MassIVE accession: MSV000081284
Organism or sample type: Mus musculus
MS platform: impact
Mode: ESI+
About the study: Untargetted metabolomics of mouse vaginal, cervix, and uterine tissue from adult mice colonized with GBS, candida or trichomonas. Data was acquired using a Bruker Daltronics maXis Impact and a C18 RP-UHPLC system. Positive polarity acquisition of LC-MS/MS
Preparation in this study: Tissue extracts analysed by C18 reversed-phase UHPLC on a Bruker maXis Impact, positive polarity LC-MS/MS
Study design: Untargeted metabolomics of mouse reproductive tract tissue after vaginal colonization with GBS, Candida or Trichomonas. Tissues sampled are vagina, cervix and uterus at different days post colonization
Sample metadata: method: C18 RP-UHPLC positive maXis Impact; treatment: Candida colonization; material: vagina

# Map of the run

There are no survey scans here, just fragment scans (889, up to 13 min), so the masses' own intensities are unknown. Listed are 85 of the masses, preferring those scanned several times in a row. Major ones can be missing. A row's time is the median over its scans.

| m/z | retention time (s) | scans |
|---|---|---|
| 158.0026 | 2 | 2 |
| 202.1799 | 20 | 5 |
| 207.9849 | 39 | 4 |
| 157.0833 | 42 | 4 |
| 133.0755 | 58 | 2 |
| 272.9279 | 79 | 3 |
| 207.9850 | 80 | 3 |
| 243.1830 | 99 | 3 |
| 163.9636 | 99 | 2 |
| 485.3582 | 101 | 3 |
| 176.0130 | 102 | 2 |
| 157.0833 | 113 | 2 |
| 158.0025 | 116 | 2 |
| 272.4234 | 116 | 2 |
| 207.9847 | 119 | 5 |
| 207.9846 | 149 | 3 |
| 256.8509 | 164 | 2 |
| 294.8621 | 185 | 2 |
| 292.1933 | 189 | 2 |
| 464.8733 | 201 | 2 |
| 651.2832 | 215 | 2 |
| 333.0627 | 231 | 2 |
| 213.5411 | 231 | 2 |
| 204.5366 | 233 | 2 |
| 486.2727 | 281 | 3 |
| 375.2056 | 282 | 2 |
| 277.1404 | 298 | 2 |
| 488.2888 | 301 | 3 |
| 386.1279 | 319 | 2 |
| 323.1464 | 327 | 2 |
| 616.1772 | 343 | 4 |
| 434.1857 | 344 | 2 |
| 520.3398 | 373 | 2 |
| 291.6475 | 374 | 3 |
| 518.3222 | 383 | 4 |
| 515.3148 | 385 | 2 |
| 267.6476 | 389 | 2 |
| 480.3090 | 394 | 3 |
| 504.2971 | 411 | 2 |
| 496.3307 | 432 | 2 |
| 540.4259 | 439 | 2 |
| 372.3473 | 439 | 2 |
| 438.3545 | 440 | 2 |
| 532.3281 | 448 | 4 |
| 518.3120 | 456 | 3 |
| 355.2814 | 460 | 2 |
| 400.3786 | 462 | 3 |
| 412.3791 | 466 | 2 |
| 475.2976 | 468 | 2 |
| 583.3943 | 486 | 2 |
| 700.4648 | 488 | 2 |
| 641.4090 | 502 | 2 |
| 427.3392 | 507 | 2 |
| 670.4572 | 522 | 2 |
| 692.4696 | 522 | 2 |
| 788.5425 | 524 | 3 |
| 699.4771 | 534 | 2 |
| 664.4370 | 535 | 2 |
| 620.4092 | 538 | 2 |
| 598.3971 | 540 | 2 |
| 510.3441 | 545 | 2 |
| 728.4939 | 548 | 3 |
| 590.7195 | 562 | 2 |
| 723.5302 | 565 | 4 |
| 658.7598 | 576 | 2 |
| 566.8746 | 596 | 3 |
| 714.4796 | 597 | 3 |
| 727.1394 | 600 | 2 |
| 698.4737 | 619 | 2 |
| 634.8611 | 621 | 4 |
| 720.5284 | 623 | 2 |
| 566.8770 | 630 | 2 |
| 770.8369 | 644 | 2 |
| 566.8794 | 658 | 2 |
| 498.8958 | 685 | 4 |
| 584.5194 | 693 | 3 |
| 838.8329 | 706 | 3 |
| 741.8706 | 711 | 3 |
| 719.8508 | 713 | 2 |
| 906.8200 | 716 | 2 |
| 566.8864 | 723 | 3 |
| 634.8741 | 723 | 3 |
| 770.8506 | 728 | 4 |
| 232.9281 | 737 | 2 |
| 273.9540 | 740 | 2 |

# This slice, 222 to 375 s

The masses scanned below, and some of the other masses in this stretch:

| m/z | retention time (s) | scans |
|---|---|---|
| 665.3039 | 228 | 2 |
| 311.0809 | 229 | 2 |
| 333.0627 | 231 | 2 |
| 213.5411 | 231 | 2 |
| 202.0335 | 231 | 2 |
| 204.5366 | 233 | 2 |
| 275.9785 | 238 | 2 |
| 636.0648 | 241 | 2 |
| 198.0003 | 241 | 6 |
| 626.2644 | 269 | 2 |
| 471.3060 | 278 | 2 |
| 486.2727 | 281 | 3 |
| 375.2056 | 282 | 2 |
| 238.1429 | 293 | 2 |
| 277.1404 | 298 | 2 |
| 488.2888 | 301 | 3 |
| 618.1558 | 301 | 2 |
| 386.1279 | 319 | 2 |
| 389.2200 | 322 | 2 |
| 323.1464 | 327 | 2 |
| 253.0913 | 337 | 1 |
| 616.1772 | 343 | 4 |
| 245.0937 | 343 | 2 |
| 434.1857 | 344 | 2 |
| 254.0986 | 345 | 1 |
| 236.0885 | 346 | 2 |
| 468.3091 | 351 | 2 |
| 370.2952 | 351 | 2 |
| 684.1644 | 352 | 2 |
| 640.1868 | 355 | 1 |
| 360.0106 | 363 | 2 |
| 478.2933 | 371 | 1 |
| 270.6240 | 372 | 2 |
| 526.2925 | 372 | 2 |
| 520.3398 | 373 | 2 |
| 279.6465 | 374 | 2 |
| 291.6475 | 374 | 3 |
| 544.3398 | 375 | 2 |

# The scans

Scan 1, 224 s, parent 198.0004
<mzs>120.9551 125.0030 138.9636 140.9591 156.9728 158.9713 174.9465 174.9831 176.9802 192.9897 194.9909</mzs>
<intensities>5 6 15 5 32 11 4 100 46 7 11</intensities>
Likely inorganic or metal-containing ion.

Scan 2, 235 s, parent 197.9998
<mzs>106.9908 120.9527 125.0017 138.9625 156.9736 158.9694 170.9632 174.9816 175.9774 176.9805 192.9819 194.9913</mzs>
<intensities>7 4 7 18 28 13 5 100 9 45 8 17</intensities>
Likely inorganic or metal-containing ion.

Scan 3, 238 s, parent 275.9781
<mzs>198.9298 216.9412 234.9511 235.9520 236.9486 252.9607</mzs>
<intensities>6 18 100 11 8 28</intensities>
Likely inorganic or metal-containing ion.

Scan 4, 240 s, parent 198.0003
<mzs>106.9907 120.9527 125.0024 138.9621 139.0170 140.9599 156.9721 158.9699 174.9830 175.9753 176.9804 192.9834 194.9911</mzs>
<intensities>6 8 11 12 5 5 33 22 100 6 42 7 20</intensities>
Likely inorganic or metal-containing ion.

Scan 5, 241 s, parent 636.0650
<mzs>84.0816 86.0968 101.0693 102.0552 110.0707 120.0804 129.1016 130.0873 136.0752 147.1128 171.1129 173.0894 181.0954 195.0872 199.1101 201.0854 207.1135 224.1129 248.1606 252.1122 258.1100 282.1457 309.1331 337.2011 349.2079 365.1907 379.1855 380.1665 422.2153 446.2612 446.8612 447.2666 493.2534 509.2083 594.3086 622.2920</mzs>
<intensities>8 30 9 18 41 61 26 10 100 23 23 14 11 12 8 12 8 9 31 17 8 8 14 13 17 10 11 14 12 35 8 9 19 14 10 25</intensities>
By mass alone: 120.0804 C8H10N+, 110.0707 C5H8N3+, 102.0552 C4H8NO2+, 86.0968 C5H12N+. Formula: undetermined. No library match.

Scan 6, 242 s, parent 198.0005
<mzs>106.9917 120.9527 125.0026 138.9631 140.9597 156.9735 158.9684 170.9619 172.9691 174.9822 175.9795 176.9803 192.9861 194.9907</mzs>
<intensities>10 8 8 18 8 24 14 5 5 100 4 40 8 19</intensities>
Likely inorganic or metal-containing ion.

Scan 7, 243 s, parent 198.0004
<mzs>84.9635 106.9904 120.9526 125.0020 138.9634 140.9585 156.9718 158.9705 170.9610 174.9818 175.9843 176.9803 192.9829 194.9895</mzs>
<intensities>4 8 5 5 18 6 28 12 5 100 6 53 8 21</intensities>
Likely inorganic or metal-containing ion.

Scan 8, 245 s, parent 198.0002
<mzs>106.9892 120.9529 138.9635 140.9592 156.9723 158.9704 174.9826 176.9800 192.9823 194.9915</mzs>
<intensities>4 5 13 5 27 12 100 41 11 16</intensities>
Likely inorganic or metal-containing ion.

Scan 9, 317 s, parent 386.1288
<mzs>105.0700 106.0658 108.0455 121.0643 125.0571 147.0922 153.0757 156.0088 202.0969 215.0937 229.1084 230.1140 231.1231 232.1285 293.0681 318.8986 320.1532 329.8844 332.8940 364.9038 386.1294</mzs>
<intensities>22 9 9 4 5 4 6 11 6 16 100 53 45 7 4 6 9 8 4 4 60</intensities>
Ion C18H20N5O3S+, likely [M+H]+ of C18H19N5O3S; structure open.
Peak formulas, by exact mass: 386.1294 C18H20N5O3S+ precursor; 293.0681 C12H13N4O3S+ (C6H7N lost); 231.1231 C12H15N4O+; 229.1084 C12H13N4O+; 215.0937 C13H13NO2+•; 202.0969 C11H12N3O+; 156.0088 C4H4N4OS+•; 147.0922 C9H11N2+; 121.0643 C8H9O+; 106.0658 C7H8N+; 105.0700 C8H9+

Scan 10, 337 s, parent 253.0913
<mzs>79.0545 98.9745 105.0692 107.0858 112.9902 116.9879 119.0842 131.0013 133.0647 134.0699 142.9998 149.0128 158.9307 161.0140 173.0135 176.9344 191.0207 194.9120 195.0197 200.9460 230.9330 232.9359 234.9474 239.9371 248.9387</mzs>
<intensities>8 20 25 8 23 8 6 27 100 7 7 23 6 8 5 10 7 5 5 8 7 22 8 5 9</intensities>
By mass alone: 107.0858 C8H11+, 79.0545 C6H7+. Formula: undetermined. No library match.

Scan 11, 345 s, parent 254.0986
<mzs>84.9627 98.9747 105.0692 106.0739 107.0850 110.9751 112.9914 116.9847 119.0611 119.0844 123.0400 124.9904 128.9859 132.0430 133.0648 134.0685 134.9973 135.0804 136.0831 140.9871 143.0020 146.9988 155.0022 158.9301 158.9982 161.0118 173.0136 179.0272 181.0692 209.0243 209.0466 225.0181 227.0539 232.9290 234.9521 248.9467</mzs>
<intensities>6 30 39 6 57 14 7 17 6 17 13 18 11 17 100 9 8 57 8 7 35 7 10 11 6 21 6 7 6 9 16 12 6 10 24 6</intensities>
Formula: undetermined. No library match.

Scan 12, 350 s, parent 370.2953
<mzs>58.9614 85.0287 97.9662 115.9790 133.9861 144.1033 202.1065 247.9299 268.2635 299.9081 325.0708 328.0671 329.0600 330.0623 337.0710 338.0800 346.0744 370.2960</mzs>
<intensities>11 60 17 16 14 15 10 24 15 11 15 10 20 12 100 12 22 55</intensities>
The ion is C21H40NO4+. Some main peaks are unassigned, so the spectrum may be mixed.

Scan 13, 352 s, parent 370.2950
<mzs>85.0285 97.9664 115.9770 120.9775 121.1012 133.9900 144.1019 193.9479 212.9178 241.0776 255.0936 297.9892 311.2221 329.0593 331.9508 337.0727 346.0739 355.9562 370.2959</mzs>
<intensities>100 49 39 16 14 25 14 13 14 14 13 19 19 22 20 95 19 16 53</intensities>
CAR 14:1, C21H39NO4, [M+H]+; acylcarnitine by its class-specific fragments.
Peak formulas, by exact mass: 370.2959 C21H40NO4+ precursor; 311.2221 C18H31O4+ (C3H9N lost); 144.1019 C7H14NO2+; 121.1012 C9H13+; 85.0285 C4H5O2+

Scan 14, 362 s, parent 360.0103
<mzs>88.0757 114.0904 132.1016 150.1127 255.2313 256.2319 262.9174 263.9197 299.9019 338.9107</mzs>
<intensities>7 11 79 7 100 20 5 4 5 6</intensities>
By mass alone: 150.1127 C6H16NO3+, 88.0757 C4H10NO+. Formula: undetermined. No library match.

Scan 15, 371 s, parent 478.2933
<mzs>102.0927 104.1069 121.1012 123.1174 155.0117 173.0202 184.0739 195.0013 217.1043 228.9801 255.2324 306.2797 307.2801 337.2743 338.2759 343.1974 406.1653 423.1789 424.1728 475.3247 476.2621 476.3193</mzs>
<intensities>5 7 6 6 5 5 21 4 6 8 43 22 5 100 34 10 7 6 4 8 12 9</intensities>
The ion is C23H45NO7P+. Class: Glycerophospholipids.
Peak formulas, by exact mass: 337.2743 C21H37O3+; 306.2797 C20H36NO+; 255.2324 C16H31O2+; 184.0739 C5H15NO4P+; 173.0202 C3H10O6P+; 123.1174 C9H15+; 121.1012 C9H13+; 104.1069 C5H14NO+

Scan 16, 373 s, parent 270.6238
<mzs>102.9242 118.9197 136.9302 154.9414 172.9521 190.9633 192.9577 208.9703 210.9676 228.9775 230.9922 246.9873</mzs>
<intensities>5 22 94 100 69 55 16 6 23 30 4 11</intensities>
Likely inorganic or metal-containing ion.

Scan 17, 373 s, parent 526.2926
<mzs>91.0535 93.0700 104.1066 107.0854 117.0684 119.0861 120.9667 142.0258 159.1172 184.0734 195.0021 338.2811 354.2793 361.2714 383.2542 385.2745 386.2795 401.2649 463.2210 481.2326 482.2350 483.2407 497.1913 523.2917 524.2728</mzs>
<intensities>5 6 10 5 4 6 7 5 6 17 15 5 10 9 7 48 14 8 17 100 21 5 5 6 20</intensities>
The ion is C27H45NO7P+. Class: Glycerophospholipids. A better scan would help confirm this.
Peak formulas, by exact mass: 481.2326 C25H38O7P+ (C2H7N lost); 463.2210 C25H36O6P+; 385.2745 C25H37O3+; 383.2542 C18H40O6P+; 361.2714 C23H37O3+; 354.2793 C24H36NO+; 184.0734 C5H15NO4P+; 159.1172 C12H15+; 142.0258 C2H9NO4P+; 119.0861 C9H11+; 107.0854 C8H11+; 104.1066 C5H14NO+; 93.0700 C7H9+; 91.0535 C7H7+

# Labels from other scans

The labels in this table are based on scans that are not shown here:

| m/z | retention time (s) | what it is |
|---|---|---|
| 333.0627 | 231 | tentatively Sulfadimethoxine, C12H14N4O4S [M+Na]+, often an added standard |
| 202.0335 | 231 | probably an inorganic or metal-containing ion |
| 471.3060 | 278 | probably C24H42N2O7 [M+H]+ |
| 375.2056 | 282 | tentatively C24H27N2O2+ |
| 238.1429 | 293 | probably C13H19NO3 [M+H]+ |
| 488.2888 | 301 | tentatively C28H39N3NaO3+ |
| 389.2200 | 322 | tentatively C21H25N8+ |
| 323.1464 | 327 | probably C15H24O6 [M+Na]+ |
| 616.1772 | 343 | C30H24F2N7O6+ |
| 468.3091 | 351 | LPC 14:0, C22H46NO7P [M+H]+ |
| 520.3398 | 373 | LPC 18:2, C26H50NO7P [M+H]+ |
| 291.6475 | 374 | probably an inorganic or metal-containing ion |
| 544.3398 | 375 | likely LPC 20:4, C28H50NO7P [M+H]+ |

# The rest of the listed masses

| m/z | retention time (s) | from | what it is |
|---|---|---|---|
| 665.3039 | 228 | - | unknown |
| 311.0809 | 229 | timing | probably [M+H]+ of the molecule that gives 333.0627 (tentatively Sulfadimethoxine), often an added standard |
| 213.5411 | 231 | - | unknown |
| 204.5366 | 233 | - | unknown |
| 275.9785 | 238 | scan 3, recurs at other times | probably an inorganic or metal-containing ion (perhaps background, or a peak's tail) |
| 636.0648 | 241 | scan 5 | unknown |
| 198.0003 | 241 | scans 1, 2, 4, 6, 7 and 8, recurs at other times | probably an inorganic or metal-containing ion (perhaps background, or a peak's tail) |
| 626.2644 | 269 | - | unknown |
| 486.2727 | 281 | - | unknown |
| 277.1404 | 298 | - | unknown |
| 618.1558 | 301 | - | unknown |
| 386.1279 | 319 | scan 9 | probably C18H19N5O3S [M+H]+ |
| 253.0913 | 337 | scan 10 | unknown |
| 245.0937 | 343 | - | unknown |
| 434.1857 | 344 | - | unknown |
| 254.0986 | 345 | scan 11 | unknown |
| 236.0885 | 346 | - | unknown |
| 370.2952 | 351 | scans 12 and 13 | CAR 14:1, C21H39NO4 [M+H]+ |
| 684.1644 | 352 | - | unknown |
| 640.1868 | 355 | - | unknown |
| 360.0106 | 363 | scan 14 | unknown |
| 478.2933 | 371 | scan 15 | C23H45NO7P+ |
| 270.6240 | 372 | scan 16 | probably an inorganic or metal-containing ion |
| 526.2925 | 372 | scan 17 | probably C27H45NO7P+ |
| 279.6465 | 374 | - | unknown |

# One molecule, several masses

- At 231 s, 2 masses probably come from one molecule, tentatively Sulfadimethoxine (C12H14N4O4S), often an added standard: 333.0627 [M+Na]+ and 311.0809 [M+H]+.